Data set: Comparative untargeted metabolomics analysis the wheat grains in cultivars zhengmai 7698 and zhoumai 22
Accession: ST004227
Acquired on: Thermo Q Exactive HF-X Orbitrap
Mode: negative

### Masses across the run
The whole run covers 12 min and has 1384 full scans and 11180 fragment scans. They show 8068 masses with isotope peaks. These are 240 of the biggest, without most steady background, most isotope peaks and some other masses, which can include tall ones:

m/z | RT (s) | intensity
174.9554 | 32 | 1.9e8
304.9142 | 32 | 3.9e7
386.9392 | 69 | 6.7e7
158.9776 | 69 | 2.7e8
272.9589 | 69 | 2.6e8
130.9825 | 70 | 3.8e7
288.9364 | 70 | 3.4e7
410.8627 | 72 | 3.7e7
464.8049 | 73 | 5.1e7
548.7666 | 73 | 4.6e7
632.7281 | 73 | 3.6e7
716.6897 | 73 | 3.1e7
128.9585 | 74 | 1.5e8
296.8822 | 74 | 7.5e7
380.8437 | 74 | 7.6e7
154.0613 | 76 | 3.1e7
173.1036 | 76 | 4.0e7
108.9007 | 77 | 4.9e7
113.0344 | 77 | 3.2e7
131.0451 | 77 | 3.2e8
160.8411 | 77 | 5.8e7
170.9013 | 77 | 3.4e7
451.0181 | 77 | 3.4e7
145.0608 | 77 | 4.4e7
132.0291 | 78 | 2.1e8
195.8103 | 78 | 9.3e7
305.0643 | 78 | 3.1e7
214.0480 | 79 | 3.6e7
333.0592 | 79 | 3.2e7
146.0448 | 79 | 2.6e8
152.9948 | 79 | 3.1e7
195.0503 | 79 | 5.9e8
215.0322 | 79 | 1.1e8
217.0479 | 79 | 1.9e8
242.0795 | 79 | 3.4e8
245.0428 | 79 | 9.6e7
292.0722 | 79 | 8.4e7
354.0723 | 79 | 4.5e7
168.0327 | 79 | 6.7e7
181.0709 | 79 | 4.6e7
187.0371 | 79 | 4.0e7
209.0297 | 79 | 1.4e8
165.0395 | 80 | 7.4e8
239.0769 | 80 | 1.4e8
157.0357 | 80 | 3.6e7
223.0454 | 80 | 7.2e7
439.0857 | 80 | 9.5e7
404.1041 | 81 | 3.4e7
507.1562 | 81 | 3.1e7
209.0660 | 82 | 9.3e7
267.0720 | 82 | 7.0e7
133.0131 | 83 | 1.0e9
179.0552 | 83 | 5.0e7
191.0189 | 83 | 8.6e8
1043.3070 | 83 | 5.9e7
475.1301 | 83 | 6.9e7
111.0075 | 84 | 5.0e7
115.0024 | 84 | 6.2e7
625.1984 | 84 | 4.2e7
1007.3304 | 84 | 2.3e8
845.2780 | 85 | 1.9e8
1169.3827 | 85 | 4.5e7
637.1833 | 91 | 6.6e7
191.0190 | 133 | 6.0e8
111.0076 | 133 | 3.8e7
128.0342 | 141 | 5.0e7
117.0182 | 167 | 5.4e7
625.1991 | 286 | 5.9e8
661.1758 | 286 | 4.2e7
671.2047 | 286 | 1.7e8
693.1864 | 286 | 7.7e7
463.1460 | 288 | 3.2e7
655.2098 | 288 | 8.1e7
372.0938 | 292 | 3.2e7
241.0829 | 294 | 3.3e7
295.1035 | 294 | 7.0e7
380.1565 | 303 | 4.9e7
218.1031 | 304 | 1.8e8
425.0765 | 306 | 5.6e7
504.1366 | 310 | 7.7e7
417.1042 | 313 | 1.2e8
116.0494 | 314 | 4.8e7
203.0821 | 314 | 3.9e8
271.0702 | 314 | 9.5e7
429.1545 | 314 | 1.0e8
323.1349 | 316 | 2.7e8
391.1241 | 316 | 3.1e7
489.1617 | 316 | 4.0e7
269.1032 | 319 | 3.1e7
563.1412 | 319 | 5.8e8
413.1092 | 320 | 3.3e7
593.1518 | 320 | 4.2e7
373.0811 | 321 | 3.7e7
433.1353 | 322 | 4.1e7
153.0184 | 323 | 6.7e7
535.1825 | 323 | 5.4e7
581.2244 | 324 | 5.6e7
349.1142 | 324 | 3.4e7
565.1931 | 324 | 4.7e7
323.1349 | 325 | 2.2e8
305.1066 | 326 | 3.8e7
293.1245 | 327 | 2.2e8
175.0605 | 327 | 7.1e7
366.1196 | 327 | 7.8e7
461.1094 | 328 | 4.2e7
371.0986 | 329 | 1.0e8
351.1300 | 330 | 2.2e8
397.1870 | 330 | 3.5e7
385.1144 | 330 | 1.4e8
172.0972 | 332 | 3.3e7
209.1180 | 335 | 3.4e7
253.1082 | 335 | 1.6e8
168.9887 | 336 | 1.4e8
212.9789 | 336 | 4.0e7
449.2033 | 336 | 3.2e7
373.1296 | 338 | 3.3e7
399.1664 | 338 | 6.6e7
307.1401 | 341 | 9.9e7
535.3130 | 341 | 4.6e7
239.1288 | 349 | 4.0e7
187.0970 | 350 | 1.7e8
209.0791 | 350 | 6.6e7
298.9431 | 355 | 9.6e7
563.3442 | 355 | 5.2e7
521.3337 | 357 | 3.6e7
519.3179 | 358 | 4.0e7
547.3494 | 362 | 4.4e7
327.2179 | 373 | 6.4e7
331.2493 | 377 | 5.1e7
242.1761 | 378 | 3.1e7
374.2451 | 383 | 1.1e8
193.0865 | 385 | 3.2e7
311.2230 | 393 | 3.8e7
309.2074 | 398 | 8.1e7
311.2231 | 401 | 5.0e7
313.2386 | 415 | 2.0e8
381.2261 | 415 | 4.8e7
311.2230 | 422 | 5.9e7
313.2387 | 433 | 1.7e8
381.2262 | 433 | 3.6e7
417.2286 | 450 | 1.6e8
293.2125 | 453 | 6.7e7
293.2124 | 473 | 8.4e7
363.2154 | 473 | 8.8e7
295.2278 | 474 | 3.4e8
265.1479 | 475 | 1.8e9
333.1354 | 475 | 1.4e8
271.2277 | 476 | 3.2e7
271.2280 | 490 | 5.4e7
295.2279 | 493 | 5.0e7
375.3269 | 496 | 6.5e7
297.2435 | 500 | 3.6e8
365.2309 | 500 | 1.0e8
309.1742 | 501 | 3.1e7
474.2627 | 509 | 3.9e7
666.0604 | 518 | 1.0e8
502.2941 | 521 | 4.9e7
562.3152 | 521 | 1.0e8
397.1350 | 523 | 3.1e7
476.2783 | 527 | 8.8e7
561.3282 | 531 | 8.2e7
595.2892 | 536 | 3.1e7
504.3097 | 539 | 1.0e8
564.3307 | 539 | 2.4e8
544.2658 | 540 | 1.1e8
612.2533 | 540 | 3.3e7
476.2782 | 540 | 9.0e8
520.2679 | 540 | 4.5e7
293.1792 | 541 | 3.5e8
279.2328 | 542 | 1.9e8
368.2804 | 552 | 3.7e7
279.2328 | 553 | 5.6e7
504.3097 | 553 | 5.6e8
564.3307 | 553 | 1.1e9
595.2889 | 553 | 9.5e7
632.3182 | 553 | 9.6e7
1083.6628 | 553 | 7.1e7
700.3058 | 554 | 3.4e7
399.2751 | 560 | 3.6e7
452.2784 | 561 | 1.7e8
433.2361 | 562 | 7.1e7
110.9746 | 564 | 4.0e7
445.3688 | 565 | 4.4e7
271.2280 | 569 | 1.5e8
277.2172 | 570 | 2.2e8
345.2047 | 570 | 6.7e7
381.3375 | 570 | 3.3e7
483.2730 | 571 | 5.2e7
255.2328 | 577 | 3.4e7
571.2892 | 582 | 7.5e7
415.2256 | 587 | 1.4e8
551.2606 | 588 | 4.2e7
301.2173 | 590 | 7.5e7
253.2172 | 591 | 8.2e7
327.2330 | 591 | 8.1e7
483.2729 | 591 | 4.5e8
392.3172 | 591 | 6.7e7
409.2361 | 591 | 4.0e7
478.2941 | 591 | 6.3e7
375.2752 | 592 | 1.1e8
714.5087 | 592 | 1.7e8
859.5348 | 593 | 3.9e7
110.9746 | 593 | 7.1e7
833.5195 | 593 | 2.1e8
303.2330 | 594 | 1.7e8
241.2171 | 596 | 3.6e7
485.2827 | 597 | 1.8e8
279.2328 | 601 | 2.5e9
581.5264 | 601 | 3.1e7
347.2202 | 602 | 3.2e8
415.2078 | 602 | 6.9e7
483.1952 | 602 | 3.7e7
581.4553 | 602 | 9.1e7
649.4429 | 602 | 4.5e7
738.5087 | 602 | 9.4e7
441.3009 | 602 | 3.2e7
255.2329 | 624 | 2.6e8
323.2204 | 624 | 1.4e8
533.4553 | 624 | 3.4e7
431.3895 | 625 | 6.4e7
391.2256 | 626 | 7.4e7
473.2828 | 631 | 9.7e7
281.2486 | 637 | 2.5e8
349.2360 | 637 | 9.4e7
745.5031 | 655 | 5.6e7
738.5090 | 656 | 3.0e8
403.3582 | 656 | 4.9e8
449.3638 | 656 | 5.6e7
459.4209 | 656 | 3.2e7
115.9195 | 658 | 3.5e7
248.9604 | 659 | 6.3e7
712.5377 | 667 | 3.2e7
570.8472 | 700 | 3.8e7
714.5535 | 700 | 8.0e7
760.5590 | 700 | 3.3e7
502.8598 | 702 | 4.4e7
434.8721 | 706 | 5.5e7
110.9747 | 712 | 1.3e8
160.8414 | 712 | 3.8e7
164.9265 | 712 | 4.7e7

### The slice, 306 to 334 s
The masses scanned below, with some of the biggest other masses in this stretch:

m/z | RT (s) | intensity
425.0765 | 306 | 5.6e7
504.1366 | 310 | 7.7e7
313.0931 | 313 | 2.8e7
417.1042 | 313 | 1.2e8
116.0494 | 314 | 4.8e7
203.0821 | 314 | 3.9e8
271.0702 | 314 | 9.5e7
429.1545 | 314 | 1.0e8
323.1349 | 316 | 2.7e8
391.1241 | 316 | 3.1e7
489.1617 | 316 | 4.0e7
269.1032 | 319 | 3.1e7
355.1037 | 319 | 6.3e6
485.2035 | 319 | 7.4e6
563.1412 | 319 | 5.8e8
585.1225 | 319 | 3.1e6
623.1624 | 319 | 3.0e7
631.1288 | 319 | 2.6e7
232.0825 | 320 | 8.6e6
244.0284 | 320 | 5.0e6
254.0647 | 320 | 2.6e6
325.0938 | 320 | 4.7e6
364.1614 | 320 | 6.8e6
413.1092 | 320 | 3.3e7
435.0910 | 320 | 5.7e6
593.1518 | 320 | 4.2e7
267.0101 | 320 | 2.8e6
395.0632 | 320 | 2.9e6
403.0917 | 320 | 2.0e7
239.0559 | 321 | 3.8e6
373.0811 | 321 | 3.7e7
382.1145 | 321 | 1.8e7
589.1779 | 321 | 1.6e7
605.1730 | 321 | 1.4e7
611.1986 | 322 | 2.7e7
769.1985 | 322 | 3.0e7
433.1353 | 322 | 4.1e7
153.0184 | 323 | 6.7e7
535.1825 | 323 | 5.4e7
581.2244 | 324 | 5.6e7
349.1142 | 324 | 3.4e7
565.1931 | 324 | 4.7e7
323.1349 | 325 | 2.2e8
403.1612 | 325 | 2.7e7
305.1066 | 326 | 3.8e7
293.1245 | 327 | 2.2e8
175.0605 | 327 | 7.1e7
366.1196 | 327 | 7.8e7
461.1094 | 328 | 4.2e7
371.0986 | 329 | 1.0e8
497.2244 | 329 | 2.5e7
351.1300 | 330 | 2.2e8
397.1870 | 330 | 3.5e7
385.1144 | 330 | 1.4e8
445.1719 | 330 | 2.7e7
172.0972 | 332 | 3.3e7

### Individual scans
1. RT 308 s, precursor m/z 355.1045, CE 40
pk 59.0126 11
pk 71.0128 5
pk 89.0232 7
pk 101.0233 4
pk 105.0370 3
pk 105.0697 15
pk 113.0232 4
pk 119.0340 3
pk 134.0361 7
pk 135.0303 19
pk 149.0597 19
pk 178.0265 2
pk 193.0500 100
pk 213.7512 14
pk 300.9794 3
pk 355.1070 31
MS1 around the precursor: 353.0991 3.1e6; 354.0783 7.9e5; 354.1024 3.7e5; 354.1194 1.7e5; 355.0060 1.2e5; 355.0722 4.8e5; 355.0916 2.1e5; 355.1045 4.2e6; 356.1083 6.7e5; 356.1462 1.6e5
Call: Level 3: C16H20O9 | [M-H]- | 3-[4-methoxy-2-[(2S,3R,4S,5S,6R)-3,4,5-trihydroxy-6-(hydroxymethyl)oxan-2-yl]oxyphenyl]prop-2-enoic acid or isomer | COc1ccc(C=CC(=O)O)c(OC2OC(CO)C(O)C(O)C2O)c1. (Organooxygen compounds).
Fragment ions: 59.0126 = C2H3O2- | 71.0128 = C3H3O2- | 89.0232 = C3H5O3- | 101.0233 = C4H5O3- | 113.0232 = C5H5O3- | 119.0340 = C4H7O4- | 149.0597 = C9H9O2- | 193.0500 = C10H9O4- (loss of C6H10O5)

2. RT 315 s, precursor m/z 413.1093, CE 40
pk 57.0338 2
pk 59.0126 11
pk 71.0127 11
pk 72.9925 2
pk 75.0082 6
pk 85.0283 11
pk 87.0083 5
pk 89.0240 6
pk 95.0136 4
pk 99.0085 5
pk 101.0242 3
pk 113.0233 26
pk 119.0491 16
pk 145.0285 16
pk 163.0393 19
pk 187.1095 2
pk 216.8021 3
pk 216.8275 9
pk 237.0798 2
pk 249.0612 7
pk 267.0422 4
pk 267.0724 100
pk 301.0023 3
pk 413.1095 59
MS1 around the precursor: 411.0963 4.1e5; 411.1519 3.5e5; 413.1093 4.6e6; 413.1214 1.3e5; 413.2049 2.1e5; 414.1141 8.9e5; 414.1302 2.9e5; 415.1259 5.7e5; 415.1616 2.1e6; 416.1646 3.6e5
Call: Ranked ion formulas (unconfirmed): C20H18FN4O3S-, score 0.87. Assuming C20H18FN4O3S-: assigned ions: 163.0393 C9H7O3-, 145.0285 C9H5O2-, 119.0491 C8H7O-, 113.0233 C5H5O3-, 99.0085 C4H3O3-, 89.0240 C3H5O3-, 87.0083 C3H3O3-, 85.0283 C4H5O2-, 75.0082 C2H3O3-, 71.0127 C3H3O2-, 59.0126 C2H3O2-.

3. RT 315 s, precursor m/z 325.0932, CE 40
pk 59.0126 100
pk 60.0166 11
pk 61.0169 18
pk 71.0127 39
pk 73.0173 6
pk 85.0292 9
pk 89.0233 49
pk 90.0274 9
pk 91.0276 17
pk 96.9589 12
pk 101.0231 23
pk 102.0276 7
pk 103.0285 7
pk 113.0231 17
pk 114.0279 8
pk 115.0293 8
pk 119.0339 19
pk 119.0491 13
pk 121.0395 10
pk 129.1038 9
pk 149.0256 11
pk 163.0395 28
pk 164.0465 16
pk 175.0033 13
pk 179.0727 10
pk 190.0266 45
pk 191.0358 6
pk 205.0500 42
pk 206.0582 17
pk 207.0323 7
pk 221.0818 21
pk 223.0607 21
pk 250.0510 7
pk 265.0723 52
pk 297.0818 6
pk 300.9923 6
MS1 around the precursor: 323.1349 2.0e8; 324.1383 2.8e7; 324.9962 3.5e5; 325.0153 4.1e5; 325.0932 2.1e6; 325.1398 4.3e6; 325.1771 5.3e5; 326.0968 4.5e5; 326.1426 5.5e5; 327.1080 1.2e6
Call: Ion formula C15H17O8-; adduct and structure open. This ion alone may not settle the call. Confidence 0.97.
Fragment ions: 59.0126 = C2H3O2- | 71.0127 = C3H3O2- | 85.0292 = C4H5O2- | 89.0233 = C3H5O3- | 101.0231 = C4H5O3- | 113.0231 = C5H5O3- | 119.0339 = C4H7O4- | 119.0491 = C8H7O- | 163.0395 = C9H7O3- (loss of C6H10O5) | 164.0465 = C9H8O3-• | 190.0266 = C10H6O4-• | 205.0500 = C11H9O4- (loss of C4H8O4)

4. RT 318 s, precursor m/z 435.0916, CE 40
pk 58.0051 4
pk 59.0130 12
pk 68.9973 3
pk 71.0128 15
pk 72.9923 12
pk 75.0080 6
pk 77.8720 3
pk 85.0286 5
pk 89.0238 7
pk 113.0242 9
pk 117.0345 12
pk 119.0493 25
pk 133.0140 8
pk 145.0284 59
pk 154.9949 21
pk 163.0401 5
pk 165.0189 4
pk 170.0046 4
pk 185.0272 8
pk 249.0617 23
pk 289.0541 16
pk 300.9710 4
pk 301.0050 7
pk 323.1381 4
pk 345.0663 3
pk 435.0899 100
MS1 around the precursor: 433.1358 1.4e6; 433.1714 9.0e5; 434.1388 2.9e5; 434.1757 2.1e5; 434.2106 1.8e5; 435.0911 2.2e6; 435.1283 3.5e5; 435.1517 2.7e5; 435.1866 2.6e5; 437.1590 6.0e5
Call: Ion formula C18H20NaO11-; adduct and structure open. This ion alone may not settle the call. Confidence 0.96.
Fragment ions: 59.0130 = C2H3O2- | 68.9973 = C3HO2- | 71.0128 = C3H3O2- | 72.9923 = C2HO3- | 75.0080 = C2H3O3- | 85.0286 = C4H5O2- | 89.0238 = C3H5O3- | 113.0242 = C5H5O3- | 117.0345 = C8H5O- | 119.0493 = C8H7O- | 133.0140 = C4H5O5- | 145.0284 = C9H5O2- | 154.9949 = C4H4NaO5- | 165.0189 = C8H5O4- | 289.0541 = C11H13O9- (loss of C7H7NaO2) | 435.0899 = C18H20NaO11- precursor

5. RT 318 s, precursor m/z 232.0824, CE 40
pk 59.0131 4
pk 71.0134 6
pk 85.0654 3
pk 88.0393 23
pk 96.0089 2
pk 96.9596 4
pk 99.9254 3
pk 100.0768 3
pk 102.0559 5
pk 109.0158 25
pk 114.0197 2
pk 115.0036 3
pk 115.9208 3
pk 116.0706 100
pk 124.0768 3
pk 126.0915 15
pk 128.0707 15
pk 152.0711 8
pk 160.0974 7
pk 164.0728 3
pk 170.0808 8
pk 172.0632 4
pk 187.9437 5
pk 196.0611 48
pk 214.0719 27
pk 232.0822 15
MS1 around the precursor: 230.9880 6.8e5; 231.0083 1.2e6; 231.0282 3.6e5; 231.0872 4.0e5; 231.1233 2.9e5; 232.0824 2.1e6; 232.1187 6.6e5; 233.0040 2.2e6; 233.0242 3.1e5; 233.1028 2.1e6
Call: [M-H]- of C9H15NO6, probably CC(C)C(NC(=O)C(O)CC(=O)O)C(=O)O. Confidence 0.74. Likely class: Carboxylic acids and derivatives.
Fragment ions: 71.0134 = C3H3O2- (loss of C6H11NO4) | 88.0393 = C3H6NO2- (loss of C6H8O4) | 102.0559 = C4H8NO2- (loss of C5H6O4) | 109.0158 = C5H3NO2-• | 116.0706 = C5H10NO2- from *NC(C(=O)O)C(C)C | 126.0915 = C7H12NO- (loss of C2H2O5) | 128.0707 = C6H10NO2- (loss of C3H4O4) | 152.0711 = C8H10NO2- (loss of CH4O4) | 160.0974 = C7H14NO3- (loss of C2O3) | 170.0808 = C8H12NO3- (loss of CH2O3) | 196.0611 = C9H10NO4- (loss of 2 H2O) | 232.0822 = C9H14NO6- precursor
Candidates for C9H15NO6 [M-H]-, with the chance of each: CC(C)C(NC(=O)C(O)CC(=O)O)C(=O)O: 0.74 | none of these: 0.26

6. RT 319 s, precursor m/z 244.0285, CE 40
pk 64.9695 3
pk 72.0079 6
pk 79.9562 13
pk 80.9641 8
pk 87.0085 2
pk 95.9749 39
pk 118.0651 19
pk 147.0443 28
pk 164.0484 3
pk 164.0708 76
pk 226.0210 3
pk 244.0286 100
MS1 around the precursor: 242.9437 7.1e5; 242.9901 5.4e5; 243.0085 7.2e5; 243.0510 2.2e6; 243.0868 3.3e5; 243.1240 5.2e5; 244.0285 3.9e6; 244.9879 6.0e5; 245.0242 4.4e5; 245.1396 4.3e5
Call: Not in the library, but it fragments like 3-Phenyllactic acid sulfate (O=C(O)C(Cc1ccccc1)OS(=O)(=O)O) offset by -0.9840 = +HN -O. Ion C9H10NO5S-, neutral C9H11NO5S. Treat the relationship as a lead only.
Fragment ions: 72.0079 = C2H2NO2- (loss of C7H8O3S) | 118.0651 = C8H8N- (loss of CH2O5S) | 147.0443 = C9H7O2- (loss of H3NO3S) | 164.0708 = C9H10NO2- (loss of SO3) | 244.0286 = C9H10NO5S- precursor

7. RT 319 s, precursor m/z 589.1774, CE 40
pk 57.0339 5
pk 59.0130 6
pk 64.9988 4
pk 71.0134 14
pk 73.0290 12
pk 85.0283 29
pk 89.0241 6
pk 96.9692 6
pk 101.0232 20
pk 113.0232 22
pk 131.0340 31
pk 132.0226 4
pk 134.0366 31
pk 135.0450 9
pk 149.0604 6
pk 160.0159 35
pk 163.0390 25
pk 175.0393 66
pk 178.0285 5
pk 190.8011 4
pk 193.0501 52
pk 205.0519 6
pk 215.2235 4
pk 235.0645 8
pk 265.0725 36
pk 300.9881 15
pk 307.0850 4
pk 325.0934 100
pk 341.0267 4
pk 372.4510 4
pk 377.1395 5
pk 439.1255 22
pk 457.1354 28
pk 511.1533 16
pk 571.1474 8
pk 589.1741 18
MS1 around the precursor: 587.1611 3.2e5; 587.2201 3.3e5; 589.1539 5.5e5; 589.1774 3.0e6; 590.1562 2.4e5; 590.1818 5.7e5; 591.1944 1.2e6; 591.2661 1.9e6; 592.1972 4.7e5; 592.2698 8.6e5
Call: Ion C25H33O16-, likely [M-H]- of C25H34O16; structure open. Confidence 0.98. Likely class: Cinnamic acids and derivatives.
Fragment ions: 57.0339 = C3H5O- | 59.0130 = C2H3O2- | 71.0134 = C3H3O2- | 73.0290 = C3H5O2- | 85.0283 = C4H5O2- | 89.0241 = C3H5O3- | 101.0232 = C4H5O3- | 113.0232 = C5H5O3- | 131.0340 = C5H7O4- | 134.0366 = C8H6O2-• | 135.0450 = C8H7O2- | 149.0604 = C9H9O2- | 163.0390 = C9H7O3- | 175.0393 = C10H7O3- | 193.0501 = C10H9O4- | 307.0850 = C8H19O12- | 589.1741 = C25H33O16- precursor

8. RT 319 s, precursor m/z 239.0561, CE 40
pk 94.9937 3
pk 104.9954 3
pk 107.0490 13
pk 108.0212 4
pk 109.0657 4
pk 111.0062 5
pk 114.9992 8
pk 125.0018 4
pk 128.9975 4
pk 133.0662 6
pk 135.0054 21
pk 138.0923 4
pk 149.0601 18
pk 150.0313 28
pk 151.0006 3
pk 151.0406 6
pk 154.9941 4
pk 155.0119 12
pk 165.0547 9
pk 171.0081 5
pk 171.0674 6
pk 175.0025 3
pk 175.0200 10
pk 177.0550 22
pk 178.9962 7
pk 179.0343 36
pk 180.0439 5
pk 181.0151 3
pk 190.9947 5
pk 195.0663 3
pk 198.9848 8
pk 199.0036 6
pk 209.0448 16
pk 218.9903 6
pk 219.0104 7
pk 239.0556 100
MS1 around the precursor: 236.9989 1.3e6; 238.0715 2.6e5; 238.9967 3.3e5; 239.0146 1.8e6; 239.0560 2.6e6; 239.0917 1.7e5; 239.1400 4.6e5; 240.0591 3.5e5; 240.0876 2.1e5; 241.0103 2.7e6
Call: Ion formula C11H11O6-; adduct and structure open. Confidence 1.00.
Fragment ions: 107.0490 = C7H7O- (loss of C4H4O5) | 108.0212 = C6H4O2-• | 109.0657 = C7H9O- (loss of C4H2O5) | 149.0601 = C9H9O2- (loss of C2H2O4) | 150.0313 = C8H6O3-• | 165.0547 = C9H9O3- (loss of C2H2O3) | 177.0550 = C10H9O3- (loss of CH2O3) | 179.0343 = C9H7O4- (loss of C2H4O2) | 209.0448 = C10H9O5- (loss of CH2O) | 239.0556 = C11H11O6- precursor

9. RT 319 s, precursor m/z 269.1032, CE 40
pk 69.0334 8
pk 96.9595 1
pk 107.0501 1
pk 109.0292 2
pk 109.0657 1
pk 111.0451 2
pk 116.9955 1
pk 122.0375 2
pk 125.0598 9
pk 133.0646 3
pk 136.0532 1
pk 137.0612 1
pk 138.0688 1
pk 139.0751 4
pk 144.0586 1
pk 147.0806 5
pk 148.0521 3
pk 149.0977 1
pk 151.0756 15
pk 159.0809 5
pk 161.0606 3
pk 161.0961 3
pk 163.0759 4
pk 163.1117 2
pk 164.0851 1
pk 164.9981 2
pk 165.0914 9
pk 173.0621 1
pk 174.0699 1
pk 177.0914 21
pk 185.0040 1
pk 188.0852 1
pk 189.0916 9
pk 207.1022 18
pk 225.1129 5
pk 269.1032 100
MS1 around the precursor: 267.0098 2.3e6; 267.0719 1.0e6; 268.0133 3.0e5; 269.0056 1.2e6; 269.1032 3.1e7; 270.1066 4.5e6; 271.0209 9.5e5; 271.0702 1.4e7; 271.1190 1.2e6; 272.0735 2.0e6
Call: Precursor loses CO2 to 225.1129.

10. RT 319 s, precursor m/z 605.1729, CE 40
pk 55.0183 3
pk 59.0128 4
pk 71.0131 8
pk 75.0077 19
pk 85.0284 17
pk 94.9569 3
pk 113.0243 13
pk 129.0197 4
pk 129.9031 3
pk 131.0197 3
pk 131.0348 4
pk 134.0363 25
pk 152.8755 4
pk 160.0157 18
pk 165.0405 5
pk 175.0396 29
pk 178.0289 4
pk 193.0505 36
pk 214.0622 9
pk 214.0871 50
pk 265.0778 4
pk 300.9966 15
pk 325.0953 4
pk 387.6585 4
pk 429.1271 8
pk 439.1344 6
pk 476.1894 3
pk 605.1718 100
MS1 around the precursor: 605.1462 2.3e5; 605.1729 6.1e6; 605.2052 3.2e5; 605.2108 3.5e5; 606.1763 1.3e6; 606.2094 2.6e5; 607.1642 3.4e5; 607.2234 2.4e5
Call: Tentative composition C25H33O17-. Confidence 0.64.
Fragment ions: 55.0183 = C3H3O- | 59.0128 = C2H3O2- | 71.0131 = C3H3O2- | 75.0077 = C2H3O3- | 85.0284 = C4H5O2- | 113.0243 = C5H5O3- | 131.0348 = C5H7O4- | 134.0363 = C8H6O2-• | 175.0396 = C10H7O3- | 214.0622 = C13H10O3-• | 605.1718 = C25H33O17- precursor

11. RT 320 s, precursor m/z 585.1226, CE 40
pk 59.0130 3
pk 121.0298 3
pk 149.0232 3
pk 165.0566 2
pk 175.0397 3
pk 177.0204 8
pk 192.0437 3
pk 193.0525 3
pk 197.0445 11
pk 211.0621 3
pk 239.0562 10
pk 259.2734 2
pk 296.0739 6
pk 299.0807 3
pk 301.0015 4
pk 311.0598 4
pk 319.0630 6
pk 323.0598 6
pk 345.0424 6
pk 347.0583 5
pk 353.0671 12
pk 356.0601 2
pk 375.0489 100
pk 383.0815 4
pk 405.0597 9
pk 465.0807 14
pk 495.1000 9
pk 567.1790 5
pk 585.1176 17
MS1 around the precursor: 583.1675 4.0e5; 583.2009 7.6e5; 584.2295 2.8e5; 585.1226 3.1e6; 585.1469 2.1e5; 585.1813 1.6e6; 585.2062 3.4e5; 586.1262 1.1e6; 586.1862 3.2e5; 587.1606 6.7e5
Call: Ion formula C26H26NaO14-; adduct and structure open. This ion alone may not settle the call.

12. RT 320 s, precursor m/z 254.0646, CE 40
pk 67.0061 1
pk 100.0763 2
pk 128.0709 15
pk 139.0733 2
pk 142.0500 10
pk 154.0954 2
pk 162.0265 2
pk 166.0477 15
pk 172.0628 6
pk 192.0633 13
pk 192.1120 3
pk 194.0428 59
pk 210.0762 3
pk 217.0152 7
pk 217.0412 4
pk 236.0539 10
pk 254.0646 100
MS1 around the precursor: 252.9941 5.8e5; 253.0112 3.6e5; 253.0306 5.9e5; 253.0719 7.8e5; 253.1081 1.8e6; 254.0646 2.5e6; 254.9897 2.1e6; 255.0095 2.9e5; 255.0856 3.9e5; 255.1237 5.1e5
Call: Elutes with scan 5, and together they fit one molecule, C9H15NO6, as [M-H]- there and [M+Na-2H]- here. Without that clue: Precursor loses C2H4O2 to 194.0428.

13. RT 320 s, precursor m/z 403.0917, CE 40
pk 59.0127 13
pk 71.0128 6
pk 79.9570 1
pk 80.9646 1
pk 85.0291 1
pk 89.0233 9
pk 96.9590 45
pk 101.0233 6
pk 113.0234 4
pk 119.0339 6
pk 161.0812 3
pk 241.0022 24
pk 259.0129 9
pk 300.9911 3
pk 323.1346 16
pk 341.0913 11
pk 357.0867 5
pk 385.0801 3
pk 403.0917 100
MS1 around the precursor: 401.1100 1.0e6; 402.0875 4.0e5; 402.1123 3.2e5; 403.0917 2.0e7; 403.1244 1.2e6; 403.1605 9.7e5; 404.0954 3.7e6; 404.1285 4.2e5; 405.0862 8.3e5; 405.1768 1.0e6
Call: Unassigned.

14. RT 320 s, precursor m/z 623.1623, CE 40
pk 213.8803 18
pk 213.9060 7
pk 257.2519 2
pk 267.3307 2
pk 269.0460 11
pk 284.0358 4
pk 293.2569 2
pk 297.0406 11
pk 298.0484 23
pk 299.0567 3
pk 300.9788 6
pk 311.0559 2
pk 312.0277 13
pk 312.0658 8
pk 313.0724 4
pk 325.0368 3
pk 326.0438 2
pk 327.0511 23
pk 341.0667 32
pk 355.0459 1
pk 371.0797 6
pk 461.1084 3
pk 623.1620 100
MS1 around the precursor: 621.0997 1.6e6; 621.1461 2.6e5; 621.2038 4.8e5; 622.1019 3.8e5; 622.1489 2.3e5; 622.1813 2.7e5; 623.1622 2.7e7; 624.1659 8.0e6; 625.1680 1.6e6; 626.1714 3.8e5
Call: Ranked ion formulas (unconfirmed): C20H37N2O16P2-, score 0.20.

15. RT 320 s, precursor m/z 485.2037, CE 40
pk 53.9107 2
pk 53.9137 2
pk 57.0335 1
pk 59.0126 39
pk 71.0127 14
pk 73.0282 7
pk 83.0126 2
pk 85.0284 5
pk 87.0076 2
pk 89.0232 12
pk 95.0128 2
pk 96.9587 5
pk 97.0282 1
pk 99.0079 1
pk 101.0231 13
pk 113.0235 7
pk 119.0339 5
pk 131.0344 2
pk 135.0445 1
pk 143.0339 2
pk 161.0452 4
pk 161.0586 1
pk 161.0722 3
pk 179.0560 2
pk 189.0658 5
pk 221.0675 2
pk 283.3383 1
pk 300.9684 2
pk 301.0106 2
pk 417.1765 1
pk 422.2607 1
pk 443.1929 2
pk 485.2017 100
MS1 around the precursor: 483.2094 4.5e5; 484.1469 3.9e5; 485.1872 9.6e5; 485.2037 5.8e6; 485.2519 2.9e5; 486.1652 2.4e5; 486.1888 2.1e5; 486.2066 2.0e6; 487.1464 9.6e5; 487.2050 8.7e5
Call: Ion C23H33O11-, likely [M-H]- of C23H34O11; structure open. Confidence 0.75.
Fragment ions: 59.0126 = C2H3O2- | 71.0127 = C3H3O2- | 73.0282 = C3H5O2- | 83.0126 = C4H3O2- | 85.0284 = C4H5O2- | 87.0076 = C3H3O3- | 89.0232 = C3H5O3- | 95.0128 = C5H3O2- | 101.0231 = C4H5O3- | 113.0235 = C5H5O3- | 119.0339 = C4H7O4- | 131.0344 = C5H7O4- | 143.0339 = C6H7O4- | 161.0452 = C6H9O5- | 485.2017 = C23H33O11- precursor

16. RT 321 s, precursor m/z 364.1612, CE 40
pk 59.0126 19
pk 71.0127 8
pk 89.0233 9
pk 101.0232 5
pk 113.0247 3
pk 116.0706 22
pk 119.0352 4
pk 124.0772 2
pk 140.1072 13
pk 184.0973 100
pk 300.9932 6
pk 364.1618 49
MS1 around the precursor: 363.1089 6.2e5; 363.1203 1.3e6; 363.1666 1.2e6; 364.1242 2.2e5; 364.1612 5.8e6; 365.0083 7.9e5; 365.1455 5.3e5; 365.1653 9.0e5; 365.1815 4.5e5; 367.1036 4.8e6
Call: Ion C15H26NO9-, likely [M-H]- of C15H27NO9; structure open. Confidence 0.99.
Fragment ions: 59.0126 = C2H3O2- | 71.0127 = C3H3O2- | 89.0233 = C3H5O3- | 101.0232 = C4H5O3- | 116.0706 = C5H10NO2- | 140.1072 = C8H14NO- | 184.0973 = C9H14NO3- (loss of C6H12O6) | 364.1618 = C15H26NO9- precursor

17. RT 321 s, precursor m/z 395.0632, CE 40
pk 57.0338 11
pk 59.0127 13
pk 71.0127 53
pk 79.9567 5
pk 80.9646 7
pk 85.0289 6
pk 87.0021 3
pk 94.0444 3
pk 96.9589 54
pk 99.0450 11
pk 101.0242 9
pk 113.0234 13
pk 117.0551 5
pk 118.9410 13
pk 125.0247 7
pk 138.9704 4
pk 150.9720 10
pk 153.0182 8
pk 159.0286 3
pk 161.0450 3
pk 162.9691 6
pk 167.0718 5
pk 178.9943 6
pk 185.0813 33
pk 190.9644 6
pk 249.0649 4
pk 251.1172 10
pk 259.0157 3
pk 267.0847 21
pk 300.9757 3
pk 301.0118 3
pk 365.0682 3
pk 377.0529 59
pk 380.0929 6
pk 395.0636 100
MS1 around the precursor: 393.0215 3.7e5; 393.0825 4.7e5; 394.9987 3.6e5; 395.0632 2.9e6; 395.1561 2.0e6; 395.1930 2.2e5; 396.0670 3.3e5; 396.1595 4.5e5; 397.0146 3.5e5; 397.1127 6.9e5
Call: Tentative composition C14H19O11S-. Confidence 0.70.
Fragment ions: 57.0338 = C3H5O- | 59.0127 = C2H3O2- | 71.0127 = C3H3O2- | 80.9646 = HO3S- | 85.0289 = C4H5O2- | 96.9589 = HO4S- | 99.0450 = C5H7O2- | 101.0242 = C4H5O3- | 113.0234 = C5H5O3- | 117.0551 = C5H9O3- | 138.9704 = C2H3O5S- | 153.0182 = C7H5O4- | 159.0286 = C6H7O5- | 161.0450 = C6H9O5- | 162.9691 = C4H3O5S- | 185.0813 = C9H13O4- | 190.9644 = C5H3O6S- | 267.0847 = C13H15O6- (loss of CH4O5S) | 377.0529 = C14H17O10S- (loss of H2O) | 395.0636 = C14H19O11S- precursor

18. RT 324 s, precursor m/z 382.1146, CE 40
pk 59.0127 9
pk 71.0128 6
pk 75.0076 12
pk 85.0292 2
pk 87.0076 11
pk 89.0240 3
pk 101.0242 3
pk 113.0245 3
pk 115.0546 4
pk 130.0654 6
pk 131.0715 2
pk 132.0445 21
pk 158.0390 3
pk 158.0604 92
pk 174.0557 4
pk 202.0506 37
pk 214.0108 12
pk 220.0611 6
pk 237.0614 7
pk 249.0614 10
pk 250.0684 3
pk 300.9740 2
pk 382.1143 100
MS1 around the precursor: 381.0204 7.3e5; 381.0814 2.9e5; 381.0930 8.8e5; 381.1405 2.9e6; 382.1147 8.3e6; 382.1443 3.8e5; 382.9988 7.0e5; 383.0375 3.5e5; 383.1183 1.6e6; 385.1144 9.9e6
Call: Precursor loses C6H12O6 to 202.0506.

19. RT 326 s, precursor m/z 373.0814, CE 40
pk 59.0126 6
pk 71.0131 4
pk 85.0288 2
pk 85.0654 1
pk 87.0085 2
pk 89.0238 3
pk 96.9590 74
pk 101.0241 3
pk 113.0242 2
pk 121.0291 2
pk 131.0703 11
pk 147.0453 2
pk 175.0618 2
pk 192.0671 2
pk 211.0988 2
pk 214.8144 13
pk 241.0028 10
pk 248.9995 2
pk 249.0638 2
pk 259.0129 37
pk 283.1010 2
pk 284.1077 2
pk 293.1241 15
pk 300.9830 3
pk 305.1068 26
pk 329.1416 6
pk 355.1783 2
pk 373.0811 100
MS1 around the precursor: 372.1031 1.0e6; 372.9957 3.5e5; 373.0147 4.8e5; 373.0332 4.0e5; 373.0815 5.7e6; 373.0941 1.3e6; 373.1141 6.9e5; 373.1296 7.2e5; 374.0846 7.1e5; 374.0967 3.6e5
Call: No confident match or formula.

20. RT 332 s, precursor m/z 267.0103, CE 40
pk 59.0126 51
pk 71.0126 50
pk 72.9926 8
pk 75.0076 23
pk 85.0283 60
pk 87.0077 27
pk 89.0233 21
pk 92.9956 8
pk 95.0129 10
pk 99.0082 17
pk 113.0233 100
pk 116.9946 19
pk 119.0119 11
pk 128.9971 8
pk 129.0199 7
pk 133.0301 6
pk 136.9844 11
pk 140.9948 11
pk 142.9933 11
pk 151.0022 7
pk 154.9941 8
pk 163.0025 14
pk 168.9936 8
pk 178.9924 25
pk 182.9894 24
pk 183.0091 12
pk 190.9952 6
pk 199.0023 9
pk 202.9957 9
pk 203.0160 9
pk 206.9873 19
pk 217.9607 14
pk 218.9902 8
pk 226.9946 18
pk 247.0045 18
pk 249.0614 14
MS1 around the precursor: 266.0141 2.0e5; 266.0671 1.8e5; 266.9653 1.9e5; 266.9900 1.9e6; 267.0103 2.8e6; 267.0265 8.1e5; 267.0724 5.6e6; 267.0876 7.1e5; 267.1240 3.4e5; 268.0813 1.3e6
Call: Not annotated. The spectrum may be mixed.

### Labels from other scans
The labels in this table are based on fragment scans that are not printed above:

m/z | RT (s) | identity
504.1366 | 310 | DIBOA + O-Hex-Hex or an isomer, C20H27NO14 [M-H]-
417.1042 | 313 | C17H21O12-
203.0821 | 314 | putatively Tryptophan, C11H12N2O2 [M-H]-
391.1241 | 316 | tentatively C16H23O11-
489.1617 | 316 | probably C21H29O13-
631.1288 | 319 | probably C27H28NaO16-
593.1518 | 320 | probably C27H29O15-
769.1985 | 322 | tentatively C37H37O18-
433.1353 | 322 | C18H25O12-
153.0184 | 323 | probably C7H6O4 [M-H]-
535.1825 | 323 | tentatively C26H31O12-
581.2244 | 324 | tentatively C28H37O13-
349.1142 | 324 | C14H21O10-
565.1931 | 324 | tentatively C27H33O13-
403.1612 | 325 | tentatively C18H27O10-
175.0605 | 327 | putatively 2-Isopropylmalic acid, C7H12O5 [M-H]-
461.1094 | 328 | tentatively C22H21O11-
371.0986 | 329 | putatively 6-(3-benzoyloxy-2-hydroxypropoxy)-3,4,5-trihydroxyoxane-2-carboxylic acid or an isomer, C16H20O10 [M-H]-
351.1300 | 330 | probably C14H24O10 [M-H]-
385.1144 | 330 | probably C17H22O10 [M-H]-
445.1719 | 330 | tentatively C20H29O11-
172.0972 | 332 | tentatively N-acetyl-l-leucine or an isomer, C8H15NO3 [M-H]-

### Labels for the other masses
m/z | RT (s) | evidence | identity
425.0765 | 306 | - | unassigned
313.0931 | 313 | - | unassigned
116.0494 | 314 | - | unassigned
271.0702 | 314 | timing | probably [M-H+HCOONa]- of the molecule that gives 203.0821 (putatively Tryptophan)
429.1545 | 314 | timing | probably [2M+Na-2H]- of the molecule that gives 203.0821 (putatively Tryptophan)
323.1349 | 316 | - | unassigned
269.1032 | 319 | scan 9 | unassigned
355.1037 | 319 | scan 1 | tentatively 3-[4-methoxy-2-[(2S,3R,4S,5S,6R)-3,4,5-trihydroxy-6-(hydroxymethyl)oxan-2-yl]oxyphenyl]prop-2-enoic acid or an isomer, C16H20O9 [M-H]-
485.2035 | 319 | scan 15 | probably C23H34O11 [M-H]-
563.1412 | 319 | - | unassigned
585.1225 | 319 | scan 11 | probably C26H26NaO14-
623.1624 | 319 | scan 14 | unassigned
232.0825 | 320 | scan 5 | likely CC(C)C(NC(=O)C(O)CC(=O)O)C(=O)O, C9H15NO6 [M-H]-
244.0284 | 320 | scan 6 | C9H10NO5S-
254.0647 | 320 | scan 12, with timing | probably [M+Na-2H]- of the molecule that gives 232.0825 (likely CC(C)C(NC(=O)C(O)CC(=O)O)C(=O)O)
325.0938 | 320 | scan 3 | probably C15H17O8-
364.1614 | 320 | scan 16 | probably C15H27NO9 [M-H]-
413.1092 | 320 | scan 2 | unassigned
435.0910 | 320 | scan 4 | probably C18H20NaO11-
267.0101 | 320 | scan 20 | unassigned
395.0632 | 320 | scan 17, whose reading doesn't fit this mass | unassigned
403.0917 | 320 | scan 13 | unassigned
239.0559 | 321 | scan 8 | C11H11O6-
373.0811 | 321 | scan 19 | unassigned
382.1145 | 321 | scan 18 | unassigned
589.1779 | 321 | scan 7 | probably C25H34O16 [M-H]-
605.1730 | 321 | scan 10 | tentatively C25H33O17-
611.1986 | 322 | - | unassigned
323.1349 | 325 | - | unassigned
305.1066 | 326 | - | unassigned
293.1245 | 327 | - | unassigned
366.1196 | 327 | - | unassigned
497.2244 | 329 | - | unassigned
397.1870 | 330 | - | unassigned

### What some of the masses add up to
- At 314 s, 3 masses probably come from one molecule, putatively Tryptophan (C11H12N2O2): 203.0821 [M-H]-, 271.0702 [M-H+HCOONa]- and 429.1545 [2M+Na-2H]-.
- At 320 s, 2 masses probably come from one molecule, likely CC(C)C(NC(=O)C(O)CC(=O)O)C(=O)O (C9H15NO6): 232.0825 [M-H]- and 254.0647 [M+Na-2H]-.